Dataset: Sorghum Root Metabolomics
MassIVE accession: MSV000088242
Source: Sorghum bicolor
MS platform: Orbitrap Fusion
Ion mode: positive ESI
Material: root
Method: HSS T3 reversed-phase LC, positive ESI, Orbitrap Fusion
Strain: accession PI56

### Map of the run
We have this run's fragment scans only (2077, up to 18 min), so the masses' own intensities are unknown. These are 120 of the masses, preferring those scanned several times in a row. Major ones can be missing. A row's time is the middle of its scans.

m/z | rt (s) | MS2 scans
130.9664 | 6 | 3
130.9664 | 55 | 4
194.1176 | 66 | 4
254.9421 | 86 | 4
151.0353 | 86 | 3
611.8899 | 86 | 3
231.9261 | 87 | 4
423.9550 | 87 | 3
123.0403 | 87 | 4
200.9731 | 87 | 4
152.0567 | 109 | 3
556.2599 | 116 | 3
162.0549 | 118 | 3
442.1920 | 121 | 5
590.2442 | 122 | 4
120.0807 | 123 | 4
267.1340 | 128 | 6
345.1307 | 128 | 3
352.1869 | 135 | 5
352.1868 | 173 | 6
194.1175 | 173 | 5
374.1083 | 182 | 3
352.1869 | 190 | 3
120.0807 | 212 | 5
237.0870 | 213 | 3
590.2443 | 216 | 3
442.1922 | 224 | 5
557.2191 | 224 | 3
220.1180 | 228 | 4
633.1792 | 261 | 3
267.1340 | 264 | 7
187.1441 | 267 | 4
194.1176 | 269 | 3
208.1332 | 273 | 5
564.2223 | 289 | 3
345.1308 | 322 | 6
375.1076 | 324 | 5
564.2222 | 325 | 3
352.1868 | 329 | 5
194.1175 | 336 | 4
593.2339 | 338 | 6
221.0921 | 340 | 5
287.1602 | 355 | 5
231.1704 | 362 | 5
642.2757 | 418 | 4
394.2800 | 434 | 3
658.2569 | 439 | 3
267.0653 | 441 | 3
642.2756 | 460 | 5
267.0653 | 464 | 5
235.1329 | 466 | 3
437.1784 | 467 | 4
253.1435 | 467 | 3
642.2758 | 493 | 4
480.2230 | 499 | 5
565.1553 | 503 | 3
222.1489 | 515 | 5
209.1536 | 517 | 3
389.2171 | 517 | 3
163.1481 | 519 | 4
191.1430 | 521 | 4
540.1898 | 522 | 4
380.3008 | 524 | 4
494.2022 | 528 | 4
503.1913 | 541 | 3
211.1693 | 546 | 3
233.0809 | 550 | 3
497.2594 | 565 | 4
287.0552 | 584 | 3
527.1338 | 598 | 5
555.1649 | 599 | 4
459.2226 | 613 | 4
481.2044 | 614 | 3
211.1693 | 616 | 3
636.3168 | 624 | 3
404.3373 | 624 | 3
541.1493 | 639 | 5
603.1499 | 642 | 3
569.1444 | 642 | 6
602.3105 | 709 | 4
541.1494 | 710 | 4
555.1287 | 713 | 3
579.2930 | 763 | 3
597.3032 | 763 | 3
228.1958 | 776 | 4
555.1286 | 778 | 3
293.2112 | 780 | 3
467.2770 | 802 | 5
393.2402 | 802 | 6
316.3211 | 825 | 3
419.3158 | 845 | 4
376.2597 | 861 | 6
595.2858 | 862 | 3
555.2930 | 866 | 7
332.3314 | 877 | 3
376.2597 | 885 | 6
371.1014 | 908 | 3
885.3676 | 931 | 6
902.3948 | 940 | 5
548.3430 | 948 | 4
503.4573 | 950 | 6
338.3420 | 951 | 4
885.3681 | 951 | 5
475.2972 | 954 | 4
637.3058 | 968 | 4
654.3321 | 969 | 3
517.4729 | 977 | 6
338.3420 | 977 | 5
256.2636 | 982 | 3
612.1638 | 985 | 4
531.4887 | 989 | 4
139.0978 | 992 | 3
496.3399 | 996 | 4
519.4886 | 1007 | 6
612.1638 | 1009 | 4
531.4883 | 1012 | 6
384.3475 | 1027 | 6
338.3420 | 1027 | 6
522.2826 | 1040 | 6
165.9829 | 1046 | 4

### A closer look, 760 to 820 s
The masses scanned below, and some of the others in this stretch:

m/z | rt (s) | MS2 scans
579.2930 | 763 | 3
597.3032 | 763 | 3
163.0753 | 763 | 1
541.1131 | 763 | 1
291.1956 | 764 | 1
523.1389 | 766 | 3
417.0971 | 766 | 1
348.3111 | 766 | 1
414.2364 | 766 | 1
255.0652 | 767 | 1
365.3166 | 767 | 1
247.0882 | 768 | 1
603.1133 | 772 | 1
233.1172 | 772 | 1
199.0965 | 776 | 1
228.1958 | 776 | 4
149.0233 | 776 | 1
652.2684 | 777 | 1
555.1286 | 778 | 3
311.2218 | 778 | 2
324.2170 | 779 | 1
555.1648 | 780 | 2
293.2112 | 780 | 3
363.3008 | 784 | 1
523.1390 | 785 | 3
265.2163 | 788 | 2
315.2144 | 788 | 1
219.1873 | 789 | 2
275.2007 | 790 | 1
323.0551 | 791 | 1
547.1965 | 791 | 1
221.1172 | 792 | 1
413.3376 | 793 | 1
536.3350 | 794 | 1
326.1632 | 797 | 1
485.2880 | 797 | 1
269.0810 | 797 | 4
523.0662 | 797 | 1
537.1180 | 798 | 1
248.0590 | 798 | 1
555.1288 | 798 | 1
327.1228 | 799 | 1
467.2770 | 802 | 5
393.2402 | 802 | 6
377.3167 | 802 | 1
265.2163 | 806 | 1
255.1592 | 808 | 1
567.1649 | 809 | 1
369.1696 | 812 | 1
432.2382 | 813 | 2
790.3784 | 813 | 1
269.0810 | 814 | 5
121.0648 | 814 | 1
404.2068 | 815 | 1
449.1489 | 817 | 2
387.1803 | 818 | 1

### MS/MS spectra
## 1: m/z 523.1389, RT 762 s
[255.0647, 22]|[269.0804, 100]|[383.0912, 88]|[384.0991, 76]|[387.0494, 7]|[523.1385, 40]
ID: Tentative composition C31H23O8+.

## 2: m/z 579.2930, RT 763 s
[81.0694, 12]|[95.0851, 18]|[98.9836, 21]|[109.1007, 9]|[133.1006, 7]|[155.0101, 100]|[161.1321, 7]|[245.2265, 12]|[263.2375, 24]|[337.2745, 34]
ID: Tentative composition C27H48O11P+. Class: Glycerophospholipids.
Peak assignments:
81.0694 = C6H9+
95.0851 = C7H11+
98.9836 = H4O4P+
109.1007 = C8H13+
133.1006 = C10H13+
155.0101 = C3H8O5P+
161.1321 = C12H17+

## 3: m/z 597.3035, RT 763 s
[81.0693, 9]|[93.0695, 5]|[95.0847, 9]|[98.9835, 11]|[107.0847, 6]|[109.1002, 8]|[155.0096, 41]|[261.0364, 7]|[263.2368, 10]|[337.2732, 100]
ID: Ion formula C27H50O12P+; adduct and structure open.

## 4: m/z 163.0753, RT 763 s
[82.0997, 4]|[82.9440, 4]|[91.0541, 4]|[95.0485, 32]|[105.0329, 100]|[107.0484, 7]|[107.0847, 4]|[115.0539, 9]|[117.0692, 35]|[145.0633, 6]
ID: Ion formula C10H11O2+; adduct and structure open. A better scan would help confirm this.
Peak assignments:
91.0541 = C7H7+ (C3H4O2 lost)
95.0485 = C6H7O+ (C4H4O lost)
105.0329 = C7H5O+ (C3H6O lost)
107.0484 = C7H7O+ (C3H4O lost)
115.0539 = C9H7+ (CH4O2 lost)
117.0692 = C9H9+ (CH2O2 lost)
145.0633 = C10H9O+ (H2O lost)

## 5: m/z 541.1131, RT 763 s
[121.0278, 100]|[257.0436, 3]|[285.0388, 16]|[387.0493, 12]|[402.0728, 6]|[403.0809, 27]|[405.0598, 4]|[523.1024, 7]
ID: C30H21O10+; most likely C30H20O10 as [M+H]+. No structure assigned.
Peak assignments:
121.0278 = C7H5O2+
285.0388 = C15H9O6+

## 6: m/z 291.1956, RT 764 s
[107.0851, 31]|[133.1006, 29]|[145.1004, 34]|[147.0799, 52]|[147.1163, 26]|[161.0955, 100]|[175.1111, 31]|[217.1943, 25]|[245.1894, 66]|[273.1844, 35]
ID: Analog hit: 7-hydroxy-1,4a-dimethyl-9-oxo-7-propan-2-yl-2,3,4,4b,5,6,10,10a-octahydrophenanthrene-1-carboxylic acid | CC(C)C1(O)C=C2C(=O)CC3C(C)(C(=O)O)CCCC3(C)C2CC1 | [M+H-H2O]+ | delta -26.0157 | -C2H2. Ion formula C18H27O3+. The link is tentative.
Peak assignments:
107.0851 = C8H11+ (C10H16O3 lost)
133.1006 = C10H13+ (C8H14O3 lost)
145.1004 = C11H13+ (C7H14O3 lost)
147.0799 = C10H11O+ (C8H16O2 lost)
147.1163 = C11H15+ (C7H12O3 lost)
161.0955 = C11H13O+ (C7H14O2 lost)
175.1111 = C12H15O+ (C6H12O2 lost)
217.1943 = C16H25+ (C2H2O3 lost)
245.1894 = C17H25O+ (CH2O2 lost)
273.1844 = C18H25O2+ (H2O lost)

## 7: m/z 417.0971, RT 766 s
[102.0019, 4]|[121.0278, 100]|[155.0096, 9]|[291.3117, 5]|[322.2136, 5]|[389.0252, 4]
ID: C24H17O7+; most likely C24H16O7 as [M+H]+. No structure assigned. A better scan would help confirm this.
Peak assignments:
121.0278 = C7H5O2+

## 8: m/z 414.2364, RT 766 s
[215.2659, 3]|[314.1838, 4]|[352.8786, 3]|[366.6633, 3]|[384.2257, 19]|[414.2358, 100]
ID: Ion formula C21H33N3NaO4+; adduct and structure open. This ion alone may not settle the call.

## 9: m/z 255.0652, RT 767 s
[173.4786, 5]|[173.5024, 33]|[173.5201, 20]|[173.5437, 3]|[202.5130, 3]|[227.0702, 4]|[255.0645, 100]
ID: Tentative composition C15H11O4+. A better scan would help confirm this.

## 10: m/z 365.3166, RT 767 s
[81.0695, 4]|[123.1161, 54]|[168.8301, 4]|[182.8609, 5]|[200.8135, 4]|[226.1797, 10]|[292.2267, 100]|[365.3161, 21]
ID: C22H41N2O2+; most likely C22H40N2O2 as [M+H]+. No structure assigned.
Peak assignments:
123.1161 = C9H15+
226.1797 = C13H24NO2+ (C9H17N lost)
292.2267 = C18H30NO2+ (C4H11N lost)
365.3161 = C22H41N2O2+ precursor
Ranked candidates for C22H40N2O2 [M+H]+:
0.06 CCC(C)(CC)C1C(=O)N(C2CC(C)(C)NC(C)(C)C2)C(=O)C1C(C)C
0.04 CCCCCCCCCC1CC(=O)N(C2CC(C)(C)NC(C)(C)C2)C1=O (in silico)
0.90 something else

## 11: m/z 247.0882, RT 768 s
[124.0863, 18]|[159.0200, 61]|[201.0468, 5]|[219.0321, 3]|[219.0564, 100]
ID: [M+H]+ of C14H15O2P; best candidate, uncertain: ethyl diphenylphosphinate, CCOP(=O)(c1ccccc1)c1ccccc1.
Peak assignments:
219.0564 = C12H12O2P+ (C2H4 lost)
Ranked candidates for C14H15O2P [M+H]+:
0.54 ethyl diphenylphosphinate, CCOP(=O)(c1ccccc1)c1ccccc1
0.46 something else

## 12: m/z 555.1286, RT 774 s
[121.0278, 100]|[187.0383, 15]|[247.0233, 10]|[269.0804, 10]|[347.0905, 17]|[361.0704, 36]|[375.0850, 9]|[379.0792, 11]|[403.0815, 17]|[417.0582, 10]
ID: C31H23O10+; most likely C31H22O10 as [M+H]+. No structure assigned. A better scan would help confirm this.
Peak assignments:
121.0278 = C7H5O2+
187.0383 = C11H7O3+
247.0233 = C12H7O6+
269.0804 = C16H13O4+
347.0905 = C21H15O5+
375.0850 = C22H15O6+ (C9H8O4 lost)
379.0792 = C21H15O7+ (C10H8O3 lost)
417.0582 = C23H13O8+ (C8H10O2 lost)

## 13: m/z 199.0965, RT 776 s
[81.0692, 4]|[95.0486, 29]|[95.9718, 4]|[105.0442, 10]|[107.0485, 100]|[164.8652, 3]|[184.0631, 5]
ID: C10H15O4+; most likely C10H14O4 as [M+H]+. No structure assigned.
Peak assignments:
95.0486 = C6H7O+ (C4H8O3 lost)
107.0485 = C7H7O+ (C3H8O3 lost)

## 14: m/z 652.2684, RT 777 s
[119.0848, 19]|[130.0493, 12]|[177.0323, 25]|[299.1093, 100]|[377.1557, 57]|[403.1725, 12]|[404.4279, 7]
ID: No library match. No confident formula. Fragments with one fitting formula: 130.0493 C5H8NO3+, 119.0848 C9H11+.

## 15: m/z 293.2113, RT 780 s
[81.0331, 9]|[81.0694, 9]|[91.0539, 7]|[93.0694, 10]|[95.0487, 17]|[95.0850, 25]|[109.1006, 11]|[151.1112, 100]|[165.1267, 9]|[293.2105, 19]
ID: Ion formula C18H29O3+; adduct and structure open.
Peak assignments:
81.0331 = C5H5O+
81.0694 = C6H9+
91.0539 = C7H7+
93.0694 = C7H9+
95.0487 = C6H7O+ (C12H22O2 lost)
95.0850 = C7H11+ (C11H18O3 lost)
109.1006 = C8H13+ (C10H16O3 lost)
151.1112 = C10H15O+ (C8H14O2 lost)
165.1267 = C11H17O+ (C7H12O2 lost)
293.2105 = C18H29O3+ precursor

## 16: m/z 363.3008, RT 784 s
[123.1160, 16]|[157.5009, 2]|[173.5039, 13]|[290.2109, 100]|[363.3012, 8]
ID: Ion formula C22H39N2O2+; adduct and structure open.
Peak assignments:
123.1160 = C9H15+
290.2109 = C18H28NO2+ (C4H11N lost)
363.3012 = C22H39N2O2+ precursor

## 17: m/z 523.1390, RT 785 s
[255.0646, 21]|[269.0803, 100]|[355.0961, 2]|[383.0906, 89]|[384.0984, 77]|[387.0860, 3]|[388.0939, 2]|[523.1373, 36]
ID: Tentative composition C31H23O8+.
Peak assignments:
255.0646 = C15H11O4+
269.0803 = C16H13O4+
383.0906 = C24H15O5+ (C7H8O3 lost)
384.0984 = C24H16O5+•
523.1373 = C31H23O8+ precursor

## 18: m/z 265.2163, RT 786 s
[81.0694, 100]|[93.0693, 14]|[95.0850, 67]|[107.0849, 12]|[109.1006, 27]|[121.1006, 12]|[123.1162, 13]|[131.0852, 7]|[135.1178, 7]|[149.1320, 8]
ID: Ion formula C17H29O2+; adduct and structure open.
Peak assignments:
81.0694 = C6H9+ (C11H20O2 lost)
93.0693 = C7H9+ (C10H20O2 lost)
95.0850 = C7H11+ (C10H18O2 lost)
107.0849 = C8H11+ (C9H18O2 lost)
109.1006 = C8H13+ (C9H16O2 lost)
121.1006 = C9H13+ (C8H16O2 lost)
123.1162 = C9H15+ (C8H14O2 lost)
131.0852 = C10H11+
149.1320 = C11H17+ (C6H12O2 lost)

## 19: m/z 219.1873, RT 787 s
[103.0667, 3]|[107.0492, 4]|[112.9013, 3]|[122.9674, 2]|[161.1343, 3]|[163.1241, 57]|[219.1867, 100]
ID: Ion formula C12H28OP+; adduct and structure open.
Peak assignments:
163.1241 = C8H20OP+ (C4H8 lost)
219.1867 = C12H28OP+ precursor
Ranked candidates for C12H27OP [M+H]+:
0.28 Tributylphosphine oxide, CCCCP(=O)(CCCC)CCCC
0.72 something else

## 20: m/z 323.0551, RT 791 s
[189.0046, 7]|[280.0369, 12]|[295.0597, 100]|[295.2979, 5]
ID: Tentative composition C18H11O6+.
Peak assignments:
295.0597 = C17H11O5+ (CO lost)

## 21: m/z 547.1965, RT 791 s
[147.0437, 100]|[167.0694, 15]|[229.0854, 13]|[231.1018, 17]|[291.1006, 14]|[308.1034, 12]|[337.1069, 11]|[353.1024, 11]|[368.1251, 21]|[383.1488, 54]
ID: C31H31O9+; most likely C31H30O9 as [M+H]+. No structure assigned.
Peak assignments:
147.0437 = C9H7O2+
167.0694 = C9H11O3+
229.0854 = C14H13O3+
291.1006 = C19H15O3+
308.1034 = C19H16O4+•

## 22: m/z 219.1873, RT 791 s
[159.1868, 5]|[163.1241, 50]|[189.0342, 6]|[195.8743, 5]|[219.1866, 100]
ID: C12H28OP+; most likely C12H27OP as [M+H]+. No structure assigned.
Peak assignments:
163.1241 = C8H20OP+ (C4H8 lost)
219.1866 = C12H28OP+ precursor
Ranked candidates for C12H27OP [M+H]+:
0.50 Tributylphosphine oxide, CCCCP(=O)(CCCC)CCCC
0.50 something else

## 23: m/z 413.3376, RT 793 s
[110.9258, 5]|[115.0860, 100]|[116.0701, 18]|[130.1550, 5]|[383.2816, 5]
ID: C23H45N2O4+; most likely C23H44N2O4 as [M+H]+. No structure assigned. Class: Carboxylic acids and derivatives.
Peak assignments:
115.0860 = C5H11N2O+
116.0701 = C5H10NO2+
Ranked candidates for C23H44N2O4 [M+H]+:
0.26 2,5-bis(nonanoylamino)pentanoic acid, CCCCCCCCC(=O)NCCCC(NC(=O)CCCCCCCC)C(=O)O
0.03 CCCCCCCC(=O)CCCCCCCCCC(=O)NC(CCCN)C(=O)O (in silico)
0.71 something else

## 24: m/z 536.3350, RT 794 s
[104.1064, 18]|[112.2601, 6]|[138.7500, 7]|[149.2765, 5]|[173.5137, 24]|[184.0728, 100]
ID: A weak lead: LPC 18:2;O, C26H50NO8P, [M+H]+.
Peak assignments:
104.1064 = C5H14NO+
184.0728 = C5H15NO4P+

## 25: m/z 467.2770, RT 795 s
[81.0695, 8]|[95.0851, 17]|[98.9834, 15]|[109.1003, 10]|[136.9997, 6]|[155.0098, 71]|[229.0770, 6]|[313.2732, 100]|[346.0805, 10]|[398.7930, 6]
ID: Ion formula C22H44O8P+; adduct and structure open. Class: Glycerophospholipids.
Peak assignments:
81.0695 = C6H9+
95.0851 = C7H11+
98.9834 = H4O4P+
109.1003 = C8H13+
136.9997 = C3H6O4P+
155.0098 = C3H8O5P+
313.2732 = C19H37O3+ (C3H7O5P lost)

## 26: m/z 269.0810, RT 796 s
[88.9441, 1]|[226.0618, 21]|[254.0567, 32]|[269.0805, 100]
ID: C16H13O4+; most likely C16H12O4 as [M+H]+. No structure assigned.
Peak assignments:
226.0618 = C14H10O3+•
254.0567 = C15H10O4+•
269.0805 = C16H13O4+ precursor
Ranked candidates for C16H12O4 [M+H]+:
0.30 Tectochrysin, COc1cc(O)c2c(=O)cc(-c3ccccc3)oc2c1
0.70 something else

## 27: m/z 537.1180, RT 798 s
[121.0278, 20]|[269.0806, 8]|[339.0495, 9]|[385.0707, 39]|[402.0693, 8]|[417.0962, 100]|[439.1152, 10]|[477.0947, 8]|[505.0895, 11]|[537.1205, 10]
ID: C31H21O9+; most likely C31H20O9 as [M+H]+. No structure assigned. Class: Flavonoids.
Peak assignments:
121.0278 = C7H5O2+
417.0962 = C24H17O7+ (C7H4O2 lost)
439.1152 = C27H19O6+ (C4H2O3 lost)
477.0947 = C29H17O7+ (C2H4O2 lost)
505.0895 = C30H17O8+ (CH4O lost)
537.1205 = C31H21O9+ precursor

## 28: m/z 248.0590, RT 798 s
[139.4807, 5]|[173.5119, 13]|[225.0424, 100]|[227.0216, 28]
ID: Reads as siloxane background ion.

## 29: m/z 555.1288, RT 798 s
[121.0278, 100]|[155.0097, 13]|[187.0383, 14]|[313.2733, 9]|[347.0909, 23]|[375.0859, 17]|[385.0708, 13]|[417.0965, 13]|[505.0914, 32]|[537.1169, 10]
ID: Tentative composition C31H23O10+. This ion alone may not settle the call.
Peak assignments:
121.0278 = C7H5O2+
187.0383 = C11H7O3+
537.1169 = C31H21O9+ (H2O lost)

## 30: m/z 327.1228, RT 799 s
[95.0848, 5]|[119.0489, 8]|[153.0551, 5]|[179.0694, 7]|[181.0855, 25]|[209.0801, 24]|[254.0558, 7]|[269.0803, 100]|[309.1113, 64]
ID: Ion formula C19H19O5+; adduct and structure open.
Peak assignments:
95.0848 = C7H11+
119.0489 = C8H7O+
179.0694 = C10H11O3+ (C9H8O2 lost)
181.0855 = C10H13O3+ (C9H6O2 lost)
209.0801 = C11H13O4+ (C8H6O lost)
269.0803 = C16H13O4+ (C3H6O lost)
309.1113 = C19H17O4+ (H2O lost)

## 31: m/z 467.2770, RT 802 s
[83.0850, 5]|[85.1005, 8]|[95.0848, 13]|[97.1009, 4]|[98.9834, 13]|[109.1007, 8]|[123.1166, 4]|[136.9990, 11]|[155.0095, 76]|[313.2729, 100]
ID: Ion formula C22H44O8P+; adduct and structure open. Class: Glycerophospholipids.
Peak assignments:
83.0850 = C6H11+
85.1005 = C6H13+
95.0848 = C7H11+
98.9834 = H4O4P+
109.1007 = C8H13+
136.9990 = C3H6O4P+
155.0095 = C3H8O5P+
313.2729 = C19H37O3+ (C3H7O5P lost)

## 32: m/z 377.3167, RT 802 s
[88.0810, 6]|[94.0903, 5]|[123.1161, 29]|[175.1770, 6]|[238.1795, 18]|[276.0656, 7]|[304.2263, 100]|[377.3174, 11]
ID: C23H41N2O2+; most likely C23H40N2O2 as [M+H]+. No structure assigned.
Peak assignments:
123.1161 = C9H15+
238.1795 = C14H24NO2+ (C9H17N lost)
304.2263 = C19H30NO2+ (C4H11N lost)
377.3174 = C23H41N2O2+ precursor

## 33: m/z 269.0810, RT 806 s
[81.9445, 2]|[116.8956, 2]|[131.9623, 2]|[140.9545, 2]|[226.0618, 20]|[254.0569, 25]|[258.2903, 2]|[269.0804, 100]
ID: C16H13O4+; most likely C16H12O4 as [M+H]+. No structure assigned.
Peak assignments:
226.0618 = C14H10O3+•
254.0569 = C15H10O4+•
269.0804 = C16H13O4+ precursor
Ranked candidates for C16H12O4 [M+H]+:
0.18 Tectochrysin, COc1cc(O)c2c(=O)cc(-c3ccccc3)oc2c1
0.03 Trigraecum, COc1cc2c(=O)cc(-c3ccccc3)oc2cc1O
0.79 something else

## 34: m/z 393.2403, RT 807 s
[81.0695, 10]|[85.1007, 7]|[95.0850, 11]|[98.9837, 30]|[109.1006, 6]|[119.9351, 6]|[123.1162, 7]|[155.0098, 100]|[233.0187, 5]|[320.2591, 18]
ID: Ion formula C19H38O6P+; adduct and structure open. Class: Glycerophospholipids.
Peak assignments:
81.0695 = C6H9+
85.1007 = C6H13+
95.0850 = C7H11+
98.9837 = H4O4P+
109.1006 = C8H13+
123.1162 = C9H15+
155.0098 = C3H8O5P+

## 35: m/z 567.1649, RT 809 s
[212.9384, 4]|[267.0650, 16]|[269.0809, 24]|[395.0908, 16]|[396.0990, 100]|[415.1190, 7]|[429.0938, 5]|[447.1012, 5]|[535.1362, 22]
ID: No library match. Formula candidates: C28H32NaO9S+, score 0.10. Precursor loses CH4O to 535.1362.

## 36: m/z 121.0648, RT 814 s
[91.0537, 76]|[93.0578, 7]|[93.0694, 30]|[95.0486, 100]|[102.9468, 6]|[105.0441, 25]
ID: Ion formula C8H9O+; adduct and structure open. Class: Benzene and substituted derivatives. Possibly formed in the source.
Peak assignments:
91.0537 = C7H7+ (CH2O lost)
93.0694 = C7H9+ (CO lost)
95.0486 = C6H7O+ (C2H2 lost)

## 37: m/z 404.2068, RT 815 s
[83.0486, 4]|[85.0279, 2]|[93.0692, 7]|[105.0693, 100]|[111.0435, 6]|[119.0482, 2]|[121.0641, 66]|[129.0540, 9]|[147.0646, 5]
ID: Ion formula C22H30NO6+; adduct and structure open.
Peak assignments:
83.0486 = C5H7O+
93.0692 = C7H9+
105.0693 = C8H9+
111.0435 = C6H7O2+
121.0641 = C8H9O+
129.0540 = C6H9O3+
147.0646 = C6H11O4+

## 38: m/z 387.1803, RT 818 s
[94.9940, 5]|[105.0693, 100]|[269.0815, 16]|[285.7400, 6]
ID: [M+H]+ of C22H26O6; best candidate, uncertain: Cc1ccc(C2OC3COC(c4ccc(C)cc4)OC3C(C(O)CO)O2)cc1.
Peak assignments:
105.0693 = C8H9+
Ranked candidates for C22H26O6 [M+H]+:
0.56 Cc1ccc(C2OC3COC(c4ccc(C)cc4)OC3C(C(O)CO)O2)cc1
0.44 something else

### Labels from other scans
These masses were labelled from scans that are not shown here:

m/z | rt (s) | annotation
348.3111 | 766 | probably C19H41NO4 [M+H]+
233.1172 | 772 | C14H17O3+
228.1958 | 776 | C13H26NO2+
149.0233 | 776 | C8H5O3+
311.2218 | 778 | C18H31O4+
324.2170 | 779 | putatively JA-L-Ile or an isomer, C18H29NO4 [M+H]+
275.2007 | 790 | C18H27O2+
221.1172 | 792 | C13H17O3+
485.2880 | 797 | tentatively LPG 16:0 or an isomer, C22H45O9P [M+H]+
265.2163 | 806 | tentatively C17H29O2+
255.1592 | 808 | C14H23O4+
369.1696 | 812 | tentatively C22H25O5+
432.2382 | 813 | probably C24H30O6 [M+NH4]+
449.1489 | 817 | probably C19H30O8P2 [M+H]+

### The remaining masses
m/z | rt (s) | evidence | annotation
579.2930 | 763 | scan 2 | tentatively C27H48O11P+
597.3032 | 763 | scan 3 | probably C27H50O12P+
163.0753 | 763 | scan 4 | probably C10H11O2+
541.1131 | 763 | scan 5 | probably C30H20O10 [M+H]+
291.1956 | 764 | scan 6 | C18H27O3+
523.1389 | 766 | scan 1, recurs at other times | tentatively C31H23O8+ (perhaps background, or a peak's tail)
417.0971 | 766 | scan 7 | probably C24H16O7 [M+H]+
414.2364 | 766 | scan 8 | probably C21H33N3NaO4+
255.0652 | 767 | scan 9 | tentatively C15H11O4+
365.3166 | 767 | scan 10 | probably C22H40N2O2 [M+H]+
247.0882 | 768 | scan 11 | tentatively ethyl diphenylphosphinate, C14H15O2P [M+H]+, usually a lab contaminant
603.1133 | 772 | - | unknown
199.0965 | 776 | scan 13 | probably C10H14O4 [M+H]+
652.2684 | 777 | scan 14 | unknown
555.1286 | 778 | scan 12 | probably C31H22O10 [M+H]+
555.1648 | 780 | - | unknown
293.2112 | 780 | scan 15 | C18H29O3+
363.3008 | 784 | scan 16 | C22H39N2O2+
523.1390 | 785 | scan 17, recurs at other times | tentatively C31H23O8+ (perhaps background, or a peak's tail)
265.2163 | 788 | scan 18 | C17H29O2+
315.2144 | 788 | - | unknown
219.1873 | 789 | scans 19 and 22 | probably C12H27OP [M+H]+
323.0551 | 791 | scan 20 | tentatively C18H11O6+
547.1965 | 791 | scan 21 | probably C31H30O9 [M+H]+
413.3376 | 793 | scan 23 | probably C23H44N2O4 [M+H]+
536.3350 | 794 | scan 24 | tentatively LPC 18:2;O, C26H50NO8P [M+H]+
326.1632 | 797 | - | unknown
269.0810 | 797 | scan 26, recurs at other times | probably C16H12O4 [M+H]+ (perhaps background, or a peak's tail)
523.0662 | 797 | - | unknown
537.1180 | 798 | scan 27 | probably C31H20O9 [M+H]+
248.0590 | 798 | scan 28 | probably a siloxane background ion
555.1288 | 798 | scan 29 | tentatively C31H23O10+
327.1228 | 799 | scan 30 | C19H19O5+
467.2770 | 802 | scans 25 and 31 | C22H44O8P+
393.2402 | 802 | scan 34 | C19H38O6P+
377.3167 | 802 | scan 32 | probably C23H40N2O2 [M+H]+
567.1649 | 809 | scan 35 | unknown
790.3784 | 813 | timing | probably [2M+NH4]+ of the molecule that gives 387.1803 (C22H26O6)
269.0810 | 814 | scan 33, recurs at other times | probably C16H12O4 [M+H]+ (perhaps background, or a peak's tail)
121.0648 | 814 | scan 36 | C8H9O+
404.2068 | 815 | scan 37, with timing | probably [M+NH4]+ of the molecule that gives 387.1803 (C22H26O6)
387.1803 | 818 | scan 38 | tentatively Cc1ccc(C2OC3COC(c4ccc(C)cc4)OC3C(C(O)CO)O2)cc1, C22H26O6 [M+H]+

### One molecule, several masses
- At 818 s, 3 masses probably come from one molecule, tentatively Cc1ccc(C2OC3COC(c4ccc(C)cc4)OC3C(C(O)CO)O2)cc1 (C22H26O6): 387.1803 [M+H]+, 404.2068 [M+NH4]+ and 790.3784 [2M+NH4]+.